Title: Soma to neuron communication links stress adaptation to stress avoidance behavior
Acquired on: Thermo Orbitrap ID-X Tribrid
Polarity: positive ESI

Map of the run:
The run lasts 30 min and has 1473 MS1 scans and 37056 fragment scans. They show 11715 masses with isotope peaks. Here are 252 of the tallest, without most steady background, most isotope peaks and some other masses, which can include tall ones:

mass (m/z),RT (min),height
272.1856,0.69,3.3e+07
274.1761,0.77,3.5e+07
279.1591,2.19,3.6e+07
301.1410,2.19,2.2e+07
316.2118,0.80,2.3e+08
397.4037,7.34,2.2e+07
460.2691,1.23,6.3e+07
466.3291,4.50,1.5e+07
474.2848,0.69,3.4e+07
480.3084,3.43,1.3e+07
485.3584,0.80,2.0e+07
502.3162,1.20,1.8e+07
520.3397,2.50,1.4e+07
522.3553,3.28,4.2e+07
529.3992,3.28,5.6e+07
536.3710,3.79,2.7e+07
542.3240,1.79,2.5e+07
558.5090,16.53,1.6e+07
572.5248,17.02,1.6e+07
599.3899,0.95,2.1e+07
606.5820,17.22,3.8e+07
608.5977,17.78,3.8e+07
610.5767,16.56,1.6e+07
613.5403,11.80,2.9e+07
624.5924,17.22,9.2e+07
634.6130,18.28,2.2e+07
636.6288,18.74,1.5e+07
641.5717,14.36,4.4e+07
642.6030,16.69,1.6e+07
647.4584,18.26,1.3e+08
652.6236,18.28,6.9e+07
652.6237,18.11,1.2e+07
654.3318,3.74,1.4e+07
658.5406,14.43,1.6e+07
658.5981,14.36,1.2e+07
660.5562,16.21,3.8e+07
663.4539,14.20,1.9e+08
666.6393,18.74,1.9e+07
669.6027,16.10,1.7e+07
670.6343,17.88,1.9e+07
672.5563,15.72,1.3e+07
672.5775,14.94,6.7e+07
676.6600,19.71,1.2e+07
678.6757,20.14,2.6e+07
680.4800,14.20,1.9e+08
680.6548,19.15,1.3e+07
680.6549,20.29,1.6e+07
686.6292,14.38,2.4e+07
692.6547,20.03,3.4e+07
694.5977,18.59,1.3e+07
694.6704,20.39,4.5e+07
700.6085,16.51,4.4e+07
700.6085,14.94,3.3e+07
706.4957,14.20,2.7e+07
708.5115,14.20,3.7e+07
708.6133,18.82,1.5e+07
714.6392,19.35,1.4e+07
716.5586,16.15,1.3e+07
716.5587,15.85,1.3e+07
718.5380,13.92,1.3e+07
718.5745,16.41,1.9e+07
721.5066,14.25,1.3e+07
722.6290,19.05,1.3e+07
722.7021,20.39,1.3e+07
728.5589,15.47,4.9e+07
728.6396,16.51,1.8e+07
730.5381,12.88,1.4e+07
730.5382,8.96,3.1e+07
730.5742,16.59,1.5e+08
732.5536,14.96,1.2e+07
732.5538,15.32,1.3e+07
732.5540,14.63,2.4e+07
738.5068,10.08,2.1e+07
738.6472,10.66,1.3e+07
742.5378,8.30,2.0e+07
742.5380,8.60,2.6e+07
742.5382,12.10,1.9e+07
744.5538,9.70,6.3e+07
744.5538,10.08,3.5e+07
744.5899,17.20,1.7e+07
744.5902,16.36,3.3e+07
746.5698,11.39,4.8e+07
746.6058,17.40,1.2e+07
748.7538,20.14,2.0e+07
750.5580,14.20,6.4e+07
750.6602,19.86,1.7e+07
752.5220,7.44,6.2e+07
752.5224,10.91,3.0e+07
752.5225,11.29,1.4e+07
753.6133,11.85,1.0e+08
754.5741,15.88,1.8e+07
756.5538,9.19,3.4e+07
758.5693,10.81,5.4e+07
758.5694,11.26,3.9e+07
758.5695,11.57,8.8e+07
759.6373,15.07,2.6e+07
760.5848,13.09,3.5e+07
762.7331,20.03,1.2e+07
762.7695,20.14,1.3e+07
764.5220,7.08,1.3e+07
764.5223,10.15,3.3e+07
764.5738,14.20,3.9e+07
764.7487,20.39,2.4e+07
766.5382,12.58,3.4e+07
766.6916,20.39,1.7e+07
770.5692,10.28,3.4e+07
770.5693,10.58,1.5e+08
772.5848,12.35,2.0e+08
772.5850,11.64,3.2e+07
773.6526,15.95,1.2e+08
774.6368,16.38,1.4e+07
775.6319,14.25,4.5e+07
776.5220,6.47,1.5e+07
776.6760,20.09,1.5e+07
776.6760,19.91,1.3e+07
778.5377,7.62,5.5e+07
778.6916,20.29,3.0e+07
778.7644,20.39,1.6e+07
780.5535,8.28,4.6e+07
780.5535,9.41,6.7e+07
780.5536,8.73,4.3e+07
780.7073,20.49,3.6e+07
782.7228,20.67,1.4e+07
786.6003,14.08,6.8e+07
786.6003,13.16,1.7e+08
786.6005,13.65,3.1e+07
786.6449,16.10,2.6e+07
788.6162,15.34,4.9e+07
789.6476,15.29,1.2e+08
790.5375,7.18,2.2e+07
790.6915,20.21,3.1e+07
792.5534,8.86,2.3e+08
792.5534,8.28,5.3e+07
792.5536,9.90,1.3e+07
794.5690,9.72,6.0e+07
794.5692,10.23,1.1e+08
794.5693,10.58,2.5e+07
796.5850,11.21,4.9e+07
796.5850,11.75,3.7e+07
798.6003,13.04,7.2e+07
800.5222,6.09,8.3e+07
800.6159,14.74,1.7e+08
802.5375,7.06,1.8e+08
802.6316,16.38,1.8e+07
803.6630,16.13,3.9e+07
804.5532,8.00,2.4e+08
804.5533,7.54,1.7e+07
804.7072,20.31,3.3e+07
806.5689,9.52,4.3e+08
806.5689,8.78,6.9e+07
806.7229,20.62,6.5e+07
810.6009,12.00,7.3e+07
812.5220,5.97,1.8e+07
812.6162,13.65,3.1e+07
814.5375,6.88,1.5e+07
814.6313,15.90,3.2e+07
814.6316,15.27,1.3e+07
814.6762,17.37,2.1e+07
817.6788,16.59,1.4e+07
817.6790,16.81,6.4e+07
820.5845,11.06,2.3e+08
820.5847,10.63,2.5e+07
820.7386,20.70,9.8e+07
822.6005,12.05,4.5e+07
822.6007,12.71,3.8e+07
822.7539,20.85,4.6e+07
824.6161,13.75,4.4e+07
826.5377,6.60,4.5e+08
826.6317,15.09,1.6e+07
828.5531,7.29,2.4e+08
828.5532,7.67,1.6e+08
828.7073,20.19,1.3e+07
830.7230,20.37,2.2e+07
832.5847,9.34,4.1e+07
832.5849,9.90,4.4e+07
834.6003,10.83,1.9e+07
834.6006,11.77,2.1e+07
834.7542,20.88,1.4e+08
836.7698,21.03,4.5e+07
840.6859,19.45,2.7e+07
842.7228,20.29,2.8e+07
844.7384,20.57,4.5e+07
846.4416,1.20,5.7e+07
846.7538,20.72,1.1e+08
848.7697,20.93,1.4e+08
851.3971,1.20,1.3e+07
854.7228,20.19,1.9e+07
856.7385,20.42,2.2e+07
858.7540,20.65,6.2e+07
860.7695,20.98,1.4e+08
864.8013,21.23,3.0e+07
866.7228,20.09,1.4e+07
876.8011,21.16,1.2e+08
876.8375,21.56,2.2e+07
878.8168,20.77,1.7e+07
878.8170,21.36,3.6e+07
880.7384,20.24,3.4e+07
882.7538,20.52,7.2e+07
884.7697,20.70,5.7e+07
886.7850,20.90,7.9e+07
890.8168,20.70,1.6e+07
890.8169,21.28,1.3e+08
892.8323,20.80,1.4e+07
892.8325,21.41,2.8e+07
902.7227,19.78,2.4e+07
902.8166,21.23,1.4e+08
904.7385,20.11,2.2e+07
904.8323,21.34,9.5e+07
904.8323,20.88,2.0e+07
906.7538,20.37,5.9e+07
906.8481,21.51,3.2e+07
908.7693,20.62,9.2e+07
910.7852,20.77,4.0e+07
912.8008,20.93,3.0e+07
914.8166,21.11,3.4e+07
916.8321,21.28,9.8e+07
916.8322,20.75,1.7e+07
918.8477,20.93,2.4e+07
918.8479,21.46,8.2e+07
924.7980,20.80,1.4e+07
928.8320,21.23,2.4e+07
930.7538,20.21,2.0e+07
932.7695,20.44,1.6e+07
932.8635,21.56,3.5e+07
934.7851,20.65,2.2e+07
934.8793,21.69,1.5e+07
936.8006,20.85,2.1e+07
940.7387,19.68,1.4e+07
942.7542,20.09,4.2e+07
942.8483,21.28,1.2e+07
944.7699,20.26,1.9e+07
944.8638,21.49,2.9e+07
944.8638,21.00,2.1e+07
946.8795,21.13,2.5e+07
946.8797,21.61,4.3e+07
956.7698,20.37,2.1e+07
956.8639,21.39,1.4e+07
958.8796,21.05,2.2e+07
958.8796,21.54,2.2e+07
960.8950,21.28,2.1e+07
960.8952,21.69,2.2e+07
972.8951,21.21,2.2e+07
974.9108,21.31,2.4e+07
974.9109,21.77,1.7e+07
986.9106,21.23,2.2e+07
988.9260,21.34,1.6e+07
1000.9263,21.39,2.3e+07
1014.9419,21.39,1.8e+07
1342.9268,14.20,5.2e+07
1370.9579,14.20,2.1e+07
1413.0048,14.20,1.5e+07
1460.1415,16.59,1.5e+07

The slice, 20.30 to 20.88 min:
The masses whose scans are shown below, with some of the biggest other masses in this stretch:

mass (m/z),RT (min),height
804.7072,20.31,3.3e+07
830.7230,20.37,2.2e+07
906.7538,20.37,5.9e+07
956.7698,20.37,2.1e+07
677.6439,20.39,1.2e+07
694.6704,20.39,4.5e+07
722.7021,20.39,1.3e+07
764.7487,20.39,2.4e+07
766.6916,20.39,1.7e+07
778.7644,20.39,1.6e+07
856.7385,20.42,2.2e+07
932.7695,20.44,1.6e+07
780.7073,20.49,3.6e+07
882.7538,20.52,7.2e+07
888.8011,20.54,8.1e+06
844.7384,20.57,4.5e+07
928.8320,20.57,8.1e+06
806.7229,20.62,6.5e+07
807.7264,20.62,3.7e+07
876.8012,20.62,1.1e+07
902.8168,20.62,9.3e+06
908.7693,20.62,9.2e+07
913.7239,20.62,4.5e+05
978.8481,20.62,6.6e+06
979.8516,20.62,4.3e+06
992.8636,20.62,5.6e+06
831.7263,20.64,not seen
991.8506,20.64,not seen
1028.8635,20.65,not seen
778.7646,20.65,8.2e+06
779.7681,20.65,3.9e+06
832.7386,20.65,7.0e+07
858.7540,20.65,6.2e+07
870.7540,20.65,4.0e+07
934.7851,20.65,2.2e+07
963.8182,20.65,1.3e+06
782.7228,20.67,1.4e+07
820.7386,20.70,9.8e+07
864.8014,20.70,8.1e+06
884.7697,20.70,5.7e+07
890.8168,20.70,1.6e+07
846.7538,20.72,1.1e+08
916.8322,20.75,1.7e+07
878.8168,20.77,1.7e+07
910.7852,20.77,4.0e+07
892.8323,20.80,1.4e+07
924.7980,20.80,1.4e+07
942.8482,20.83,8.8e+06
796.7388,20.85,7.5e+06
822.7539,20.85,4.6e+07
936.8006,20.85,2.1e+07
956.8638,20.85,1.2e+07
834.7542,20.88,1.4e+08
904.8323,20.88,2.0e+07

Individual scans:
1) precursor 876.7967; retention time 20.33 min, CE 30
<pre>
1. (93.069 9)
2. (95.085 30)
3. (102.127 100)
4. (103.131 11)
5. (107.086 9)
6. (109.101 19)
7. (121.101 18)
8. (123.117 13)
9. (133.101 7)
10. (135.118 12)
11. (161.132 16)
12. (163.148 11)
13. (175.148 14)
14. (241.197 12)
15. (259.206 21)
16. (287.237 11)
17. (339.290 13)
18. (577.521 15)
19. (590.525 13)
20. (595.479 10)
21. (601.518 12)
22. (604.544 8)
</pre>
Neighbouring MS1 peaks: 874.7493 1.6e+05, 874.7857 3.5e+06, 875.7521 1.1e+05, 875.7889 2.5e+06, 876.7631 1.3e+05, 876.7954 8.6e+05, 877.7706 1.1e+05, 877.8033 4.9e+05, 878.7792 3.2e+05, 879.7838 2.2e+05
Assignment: Low-mass fragments fit 163.148 C12H19+, 161.132 C12H17+, 133.101 C10H13+, 123.117 C9H15+, 121.101 C9H13+, 109.101 C8H13+, 102.127 C6H16N+, 95.085 C7H11+, 93.069 C7H9+. No formula scored well. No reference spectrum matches.

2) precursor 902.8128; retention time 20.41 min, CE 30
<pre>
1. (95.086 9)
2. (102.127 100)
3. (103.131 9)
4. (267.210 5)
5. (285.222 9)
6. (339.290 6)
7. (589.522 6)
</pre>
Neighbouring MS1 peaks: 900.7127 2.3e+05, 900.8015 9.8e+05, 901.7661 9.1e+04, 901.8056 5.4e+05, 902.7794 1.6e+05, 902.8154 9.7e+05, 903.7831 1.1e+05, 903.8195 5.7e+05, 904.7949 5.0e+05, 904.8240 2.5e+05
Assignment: The ion is C57H108NO6+. Confidence 0.91.
Peak formulas, by exact mass: 95.086: C7H11+ | 267.210: C20H27+ | 339.290: C21H39O3+

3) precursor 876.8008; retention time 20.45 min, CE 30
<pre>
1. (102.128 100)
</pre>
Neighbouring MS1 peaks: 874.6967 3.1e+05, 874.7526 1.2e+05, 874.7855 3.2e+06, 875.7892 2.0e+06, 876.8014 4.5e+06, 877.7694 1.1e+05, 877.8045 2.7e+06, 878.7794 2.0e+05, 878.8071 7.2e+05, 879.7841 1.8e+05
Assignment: The ion is C55H106NO6+. Confidence 0.96. Likely class: Glycerolipids.

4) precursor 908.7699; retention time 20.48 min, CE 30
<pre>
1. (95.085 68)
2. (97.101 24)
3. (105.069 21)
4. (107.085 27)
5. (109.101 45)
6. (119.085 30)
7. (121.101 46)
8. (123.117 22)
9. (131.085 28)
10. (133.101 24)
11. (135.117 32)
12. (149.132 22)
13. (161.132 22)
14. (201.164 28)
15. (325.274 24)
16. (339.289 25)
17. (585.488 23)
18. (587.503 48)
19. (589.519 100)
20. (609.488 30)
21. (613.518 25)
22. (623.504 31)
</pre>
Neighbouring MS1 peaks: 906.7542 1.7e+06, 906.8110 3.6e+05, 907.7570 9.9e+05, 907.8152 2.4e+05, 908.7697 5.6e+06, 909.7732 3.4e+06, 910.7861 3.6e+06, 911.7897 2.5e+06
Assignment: triacylglycerol; TG 55:7; C58H98O6; [M+NH4]+. Sum composition; the individual chains are not resolved.
Peak formulas, by exact mass: 95.085: C7H11+ | 97.101: C7H13+ | 105.069: C8H9+ | 107.085: C8H11+ | 109.101: C8H13+ | 119.085: C9H11+ | 121.101: C9H13+ | 123.117: C9H15+ | 131.085: C10H11+ | 133.101: C10H13+ | 135.117: C10H15+ | 149.132: C11H17+ | 161.132: C12H17+ | 201.164: C15H21+ | 325.274: C20H37O3+ | 339.289: C21H39O3+ | 585.488: C38H65O4+ | 587.503: C38H67O4+ | 589.519: C38H69O4+ | 609.488: C40H65O4+ | 613.518: C40H69O4+ | 623.504: C41H67O4+

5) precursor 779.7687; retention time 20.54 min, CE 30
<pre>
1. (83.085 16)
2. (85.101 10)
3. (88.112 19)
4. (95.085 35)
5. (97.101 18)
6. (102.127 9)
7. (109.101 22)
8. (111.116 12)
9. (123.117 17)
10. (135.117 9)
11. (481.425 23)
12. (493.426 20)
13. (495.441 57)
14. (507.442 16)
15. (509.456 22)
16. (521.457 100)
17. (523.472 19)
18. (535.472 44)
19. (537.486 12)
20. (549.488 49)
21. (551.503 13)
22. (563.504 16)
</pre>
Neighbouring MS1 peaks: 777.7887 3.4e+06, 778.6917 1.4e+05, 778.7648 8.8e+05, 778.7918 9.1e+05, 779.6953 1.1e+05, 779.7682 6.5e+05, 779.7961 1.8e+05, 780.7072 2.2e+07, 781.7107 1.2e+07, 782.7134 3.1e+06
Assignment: Tentative composition C50H100NO4+. What was isolated is the M+1 isotope of that ion. Confidence 0.73.

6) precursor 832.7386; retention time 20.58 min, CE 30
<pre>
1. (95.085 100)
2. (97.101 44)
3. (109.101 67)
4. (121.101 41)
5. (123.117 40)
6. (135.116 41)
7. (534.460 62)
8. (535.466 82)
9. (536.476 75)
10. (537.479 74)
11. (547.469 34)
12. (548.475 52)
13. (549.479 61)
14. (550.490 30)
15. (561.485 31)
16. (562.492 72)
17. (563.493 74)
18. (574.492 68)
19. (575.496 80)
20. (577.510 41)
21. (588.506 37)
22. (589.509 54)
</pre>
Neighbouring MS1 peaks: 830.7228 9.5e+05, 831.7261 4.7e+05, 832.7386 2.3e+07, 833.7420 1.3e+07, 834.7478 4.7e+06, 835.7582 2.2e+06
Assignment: Level 3: TG 49:3 | C52H94O6 | [M+NH4]+. Sum composition; the individual chains are not resolved.
Peak formulas, by exact mass: 95.085: C7H11+ | 97.101: C7H13+ | 109.101: C8H13+ | 121.101: C9H13+ | 123.117: C9H15+ | 135.116: C10H15+

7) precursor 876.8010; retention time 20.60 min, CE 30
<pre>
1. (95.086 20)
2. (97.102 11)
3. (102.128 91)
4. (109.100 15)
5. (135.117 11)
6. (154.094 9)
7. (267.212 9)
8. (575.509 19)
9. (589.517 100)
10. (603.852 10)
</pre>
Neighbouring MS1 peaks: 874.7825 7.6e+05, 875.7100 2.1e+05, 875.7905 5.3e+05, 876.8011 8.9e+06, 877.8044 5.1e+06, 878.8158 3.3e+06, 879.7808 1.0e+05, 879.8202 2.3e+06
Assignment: The ion is C55H106NO6+. Confidence 0.96. Likely class: Glycerolipids.
Peak formulas, by exact mass: 95.086: C7H11+ | 97.102: C7H13+ | 109.100: C8H13+ | 135.117: C10H15+ | 589.517: C38H69O4+

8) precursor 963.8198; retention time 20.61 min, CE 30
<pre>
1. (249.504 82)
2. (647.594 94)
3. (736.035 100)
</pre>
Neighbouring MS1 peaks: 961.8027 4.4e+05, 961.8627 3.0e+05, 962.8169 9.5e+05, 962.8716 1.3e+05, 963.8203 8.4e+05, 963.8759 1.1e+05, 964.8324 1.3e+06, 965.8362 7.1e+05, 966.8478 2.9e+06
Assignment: Tentative composition C62H108NO6+. What was isolated is the M+1 isotope of that ion.

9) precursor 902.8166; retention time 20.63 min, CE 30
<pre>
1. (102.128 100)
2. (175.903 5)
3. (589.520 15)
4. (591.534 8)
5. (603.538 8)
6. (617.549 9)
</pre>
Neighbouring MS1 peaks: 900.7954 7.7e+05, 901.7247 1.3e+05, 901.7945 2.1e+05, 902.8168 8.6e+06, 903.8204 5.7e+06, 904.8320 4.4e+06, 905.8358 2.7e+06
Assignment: The ion is C57H108NO6+. Confidence 0.90. Likely class: Glycerolipids.
Peak formulas, by exact mass: 589.520: C38H69O4+ | 591.534: C38H71O4+ | 617.549: C40H73O4+

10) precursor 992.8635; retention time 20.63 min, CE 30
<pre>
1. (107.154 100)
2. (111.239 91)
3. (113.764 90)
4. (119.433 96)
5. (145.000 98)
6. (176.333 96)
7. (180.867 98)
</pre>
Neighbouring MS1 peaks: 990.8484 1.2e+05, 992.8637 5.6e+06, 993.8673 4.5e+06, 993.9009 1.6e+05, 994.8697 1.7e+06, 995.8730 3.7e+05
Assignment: Tentative composition C64H114NO6+. A better scan would help confirm this. Much of the strong signal is not assigned to this ion.

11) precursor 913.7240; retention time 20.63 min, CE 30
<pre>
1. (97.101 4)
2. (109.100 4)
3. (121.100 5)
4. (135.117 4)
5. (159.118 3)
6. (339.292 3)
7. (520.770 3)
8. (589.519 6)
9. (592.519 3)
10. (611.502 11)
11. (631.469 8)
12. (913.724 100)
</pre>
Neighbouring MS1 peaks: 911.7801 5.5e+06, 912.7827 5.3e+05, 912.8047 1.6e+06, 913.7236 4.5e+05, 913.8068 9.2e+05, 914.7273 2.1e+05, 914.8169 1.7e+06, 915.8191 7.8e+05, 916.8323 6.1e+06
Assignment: Comes out with scan 4, and together they fit one molecule, C58H98O6, as [M+NH4]+ there and [M+Na]+ here. That would make the ion C58H98NaO6+.
Peak formulas, by exact mass: 97.101: C7H13+ | 109.100: C8H13+ | 121.100: C9H13+ | 135.117: C10H15+ | 159.118: C12H15+ | 589.519: C38H69O4+ | 631.469: C40H64NaO4+ | 913.724: C58H98NaO6+ (precursor)

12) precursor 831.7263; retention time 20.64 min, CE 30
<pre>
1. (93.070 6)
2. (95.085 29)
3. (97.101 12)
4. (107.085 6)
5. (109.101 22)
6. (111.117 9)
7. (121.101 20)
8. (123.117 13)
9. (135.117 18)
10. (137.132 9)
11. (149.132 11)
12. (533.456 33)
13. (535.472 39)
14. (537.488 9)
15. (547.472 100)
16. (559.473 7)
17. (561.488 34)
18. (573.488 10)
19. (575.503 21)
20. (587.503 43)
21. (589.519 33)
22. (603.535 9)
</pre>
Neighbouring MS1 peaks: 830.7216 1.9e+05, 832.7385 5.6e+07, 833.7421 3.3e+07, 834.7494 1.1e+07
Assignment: Tentative composition C52H96NO6+.

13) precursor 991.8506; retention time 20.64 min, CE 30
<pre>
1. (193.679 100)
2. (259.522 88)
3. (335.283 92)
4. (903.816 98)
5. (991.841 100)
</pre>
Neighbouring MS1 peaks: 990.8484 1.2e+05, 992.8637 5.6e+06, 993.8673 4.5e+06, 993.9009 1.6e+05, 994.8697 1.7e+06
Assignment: Tentative composition C64H112NO6+. What was isolated is the M+1 isotope of that ion.

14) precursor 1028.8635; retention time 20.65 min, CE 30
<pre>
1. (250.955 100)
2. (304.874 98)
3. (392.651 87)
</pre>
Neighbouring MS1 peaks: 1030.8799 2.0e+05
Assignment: Tentative composition C60H119NO9P+. This ion alone may not settle the call. Much of the strong signal is not assigned to this ion.

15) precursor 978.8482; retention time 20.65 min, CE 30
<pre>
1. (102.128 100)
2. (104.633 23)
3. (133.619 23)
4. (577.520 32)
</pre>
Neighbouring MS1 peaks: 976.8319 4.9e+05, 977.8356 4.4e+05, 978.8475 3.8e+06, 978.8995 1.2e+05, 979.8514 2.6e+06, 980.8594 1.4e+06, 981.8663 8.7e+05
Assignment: The ion is C63H112NO6+. A better scan would help confirm this. Confidence 0.93.
Peak formulas, by exact mass: 577.520: C40H67NO+•

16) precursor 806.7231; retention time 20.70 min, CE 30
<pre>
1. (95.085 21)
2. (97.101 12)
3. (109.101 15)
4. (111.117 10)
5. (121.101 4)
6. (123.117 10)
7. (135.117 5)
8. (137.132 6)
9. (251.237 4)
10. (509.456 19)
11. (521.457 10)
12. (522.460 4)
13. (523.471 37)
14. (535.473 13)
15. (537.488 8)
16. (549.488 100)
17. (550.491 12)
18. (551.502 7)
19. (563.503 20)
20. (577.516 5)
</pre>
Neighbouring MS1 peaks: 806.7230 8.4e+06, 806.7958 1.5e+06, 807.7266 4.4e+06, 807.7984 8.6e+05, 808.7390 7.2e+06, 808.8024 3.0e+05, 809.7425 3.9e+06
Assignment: C50H96NO6+; most likely C50H92O6 as [M+NH4]+. No structure assigned. Confidence 1.00. Likely class: Glycerolipids.
Peak formulas, by exact mass: 95.085: C7H11+ | 97.101: C7H13+ | 109.101: C8H13+ | 111.117: C8H15+ | 121.101: C9H13+ | 123.117: C9H15+ | 135.117: C10H15+ | 137.132: C10H17+ | 251.237: C17H31O+ | 509.456: C32H61O4+ | 523.471: C33H63O4+ | 535.473: C34H63O4+ | 537.488: C34H65O4+ | 549.488: C35H65O4+ | 551.502: C35H67O4+ | 563.503: C36H67O4+

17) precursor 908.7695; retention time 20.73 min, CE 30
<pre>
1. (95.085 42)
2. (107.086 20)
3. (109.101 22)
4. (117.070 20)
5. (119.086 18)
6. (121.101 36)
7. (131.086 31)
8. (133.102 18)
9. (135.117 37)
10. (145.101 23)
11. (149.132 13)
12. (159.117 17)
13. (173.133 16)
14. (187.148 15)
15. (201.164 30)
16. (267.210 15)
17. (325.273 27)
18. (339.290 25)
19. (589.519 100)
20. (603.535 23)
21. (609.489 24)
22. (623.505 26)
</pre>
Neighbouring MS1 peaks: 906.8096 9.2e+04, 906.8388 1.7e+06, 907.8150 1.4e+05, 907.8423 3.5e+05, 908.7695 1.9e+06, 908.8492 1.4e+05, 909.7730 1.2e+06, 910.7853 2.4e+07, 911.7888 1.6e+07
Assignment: The ion is C58H102NO6+. Confidence 0.99. Likely class: Glycerolipids.
Peak formulas, by exact mass: 95.085: C7H11+ | 107.086: C8H11+ | 109.101: C8H13+ | 117.070: C9H9+ | 119.086: C9H11+ | 121.101: C9H13+ | 131.086: C10H11+ | 133.102: C10H13+ | 135.117: C10H15+ | 145.101: C11H13+ | 149.132: C11H17+ | 159.117: C12H15+ | 173.133: C13H17+ | 187.148: C14H19+ | 201.164: C15H21+ | 267.210: C20H27+ | 325.273: C20H37O3+ | 339.290: C21H39O3+ | 589.519: C38H69O4+ | 603.535: C39H71O4+

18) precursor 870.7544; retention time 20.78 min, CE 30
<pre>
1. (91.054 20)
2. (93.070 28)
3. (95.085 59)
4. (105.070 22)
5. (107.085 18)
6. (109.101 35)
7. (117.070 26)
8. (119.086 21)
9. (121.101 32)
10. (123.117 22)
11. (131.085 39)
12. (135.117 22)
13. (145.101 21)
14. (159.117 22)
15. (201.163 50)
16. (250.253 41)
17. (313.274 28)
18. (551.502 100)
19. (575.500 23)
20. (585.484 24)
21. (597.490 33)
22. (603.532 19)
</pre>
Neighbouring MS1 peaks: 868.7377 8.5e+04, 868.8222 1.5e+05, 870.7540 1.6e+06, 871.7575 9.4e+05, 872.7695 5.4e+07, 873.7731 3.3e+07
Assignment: The ion is C55H100NO6+. Confidence 1.00. Likely class: Glycerolipids.
Peak formulas, by exact mass: 91.054: C7H7+ | 93.070: C7H9+ | 95.085: C7H11+ | 105.070: C8H9+ | 107.085: C8H11+ | 109.101: C8H13+ | 117.070: C9H9+ | 119.086: C9H11+ | 121.101: C9H13+ | 123.117: C9H15+ | 131.085: C10H11+ | 135.117: C10H15+ | 145.101: C11H13+ | 159.117: C12H15+ | 201.163: C15H21+ | 250.253: C17H32N+ | 313.274: C19H37O3+ | 551.502: C35H67O4+ | 603.532: C39H71O4+

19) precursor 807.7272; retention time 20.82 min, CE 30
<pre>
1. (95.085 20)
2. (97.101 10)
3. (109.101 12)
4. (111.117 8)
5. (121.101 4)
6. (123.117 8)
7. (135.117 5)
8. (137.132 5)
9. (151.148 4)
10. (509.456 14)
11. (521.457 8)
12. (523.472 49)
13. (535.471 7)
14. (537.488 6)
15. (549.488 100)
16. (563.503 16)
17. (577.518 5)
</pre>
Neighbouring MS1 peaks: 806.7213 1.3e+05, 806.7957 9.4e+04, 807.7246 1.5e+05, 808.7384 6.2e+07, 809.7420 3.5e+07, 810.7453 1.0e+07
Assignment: Tentative composition C50H96NO6+.

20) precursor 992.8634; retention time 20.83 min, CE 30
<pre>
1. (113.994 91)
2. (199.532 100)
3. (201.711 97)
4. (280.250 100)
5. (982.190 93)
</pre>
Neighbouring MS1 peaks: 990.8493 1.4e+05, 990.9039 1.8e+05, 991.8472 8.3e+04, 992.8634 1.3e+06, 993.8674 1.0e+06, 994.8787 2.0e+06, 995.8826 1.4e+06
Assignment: Tentative composition C64H114NO6+. A better scan would help confirm this. Much of the strong signal is not assigned to this ion.

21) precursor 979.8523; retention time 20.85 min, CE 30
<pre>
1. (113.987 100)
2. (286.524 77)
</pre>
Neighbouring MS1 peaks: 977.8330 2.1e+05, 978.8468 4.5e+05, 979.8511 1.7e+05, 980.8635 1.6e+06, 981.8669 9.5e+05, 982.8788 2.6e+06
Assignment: Tentative composition C63H112NO6+. What was isolated is the M+1 isotope of that ion.

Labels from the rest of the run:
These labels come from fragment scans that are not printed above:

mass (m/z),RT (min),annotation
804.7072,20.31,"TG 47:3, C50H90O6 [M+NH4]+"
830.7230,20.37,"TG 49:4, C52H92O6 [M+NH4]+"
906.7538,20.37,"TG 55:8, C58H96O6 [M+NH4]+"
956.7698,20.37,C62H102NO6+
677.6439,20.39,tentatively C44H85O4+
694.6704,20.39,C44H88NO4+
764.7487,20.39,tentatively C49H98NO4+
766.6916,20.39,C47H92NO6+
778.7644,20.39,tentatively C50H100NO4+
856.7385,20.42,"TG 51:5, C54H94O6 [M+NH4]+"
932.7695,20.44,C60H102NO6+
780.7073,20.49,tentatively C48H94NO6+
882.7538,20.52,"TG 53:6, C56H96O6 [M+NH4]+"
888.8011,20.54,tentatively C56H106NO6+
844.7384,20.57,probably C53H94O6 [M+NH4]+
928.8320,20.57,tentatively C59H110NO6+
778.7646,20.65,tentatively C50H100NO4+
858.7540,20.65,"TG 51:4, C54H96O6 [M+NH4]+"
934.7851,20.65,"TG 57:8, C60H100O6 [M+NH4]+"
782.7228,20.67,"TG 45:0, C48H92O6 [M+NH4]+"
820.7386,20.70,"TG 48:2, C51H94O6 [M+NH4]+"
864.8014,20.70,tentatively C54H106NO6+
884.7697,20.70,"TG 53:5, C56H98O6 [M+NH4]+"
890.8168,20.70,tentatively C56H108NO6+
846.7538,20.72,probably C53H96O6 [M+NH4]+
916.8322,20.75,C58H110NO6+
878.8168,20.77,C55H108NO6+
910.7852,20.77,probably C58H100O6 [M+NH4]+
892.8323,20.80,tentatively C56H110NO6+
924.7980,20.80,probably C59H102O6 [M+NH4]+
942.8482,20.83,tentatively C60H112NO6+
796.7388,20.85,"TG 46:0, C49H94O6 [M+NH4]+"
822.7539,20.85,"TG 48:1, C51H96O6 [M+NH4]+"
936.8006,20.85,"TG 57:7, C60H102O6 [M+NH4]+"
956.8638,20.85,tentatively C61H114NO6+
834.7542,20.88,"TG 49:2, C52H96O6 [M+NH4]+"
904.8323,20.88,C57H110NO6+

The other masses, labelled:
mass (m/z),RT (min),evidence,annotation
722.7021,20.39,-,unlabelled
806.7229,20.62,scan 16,probably C50H92O6 [M+NH4]+
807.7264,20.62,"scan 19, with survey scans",probably an isotope peak of 806.7229
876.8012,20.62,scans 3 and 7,C55H106NO6+
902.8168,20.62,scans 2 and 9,C57H108NO6+
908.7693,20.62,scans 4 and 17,"TG 55:7, C58H98O6 [M+NH4]+"
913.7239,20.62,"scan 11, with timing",probably [M+Na]+ of the molecule that gives 908.7693 (TG 55:7)
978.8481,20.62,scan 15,probably C63H112NO6+
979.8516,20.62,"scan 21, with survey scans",probably an isotope peak of 978.8481
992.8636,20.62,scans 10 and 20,tentatively C64H114NO6+ (the spectrum may be mixed)
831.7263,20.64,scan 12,"perhaps an isotope peak of C52H96NO6+ (not in the survey scan, so doubtful)"
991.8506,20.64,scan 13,"perhaps an isotope peak of C64H112NO6+ (not in the survey scan, so doubtful)"
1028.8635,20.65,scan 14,"tentatively C60H119NO9P+ (the spectrum may be mixed) (not in the survey scan, so doubtful)"
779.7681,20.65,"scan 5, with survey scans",probably an isotope peak of 778.7646
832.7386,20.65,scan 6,"TG 49:3, C52H94O6 [M+NH4]+"
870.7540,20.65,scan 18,C55H100NO6+
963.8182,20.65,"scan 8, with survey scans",probably an isotope peak of 962.8154

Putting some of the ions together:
- At 20.62 min, 2 masses probably come from one molecule, TG 55:7 (C58H98O6): 908.7693 [M+NH4]+ and 913.7239 [M+Na]+.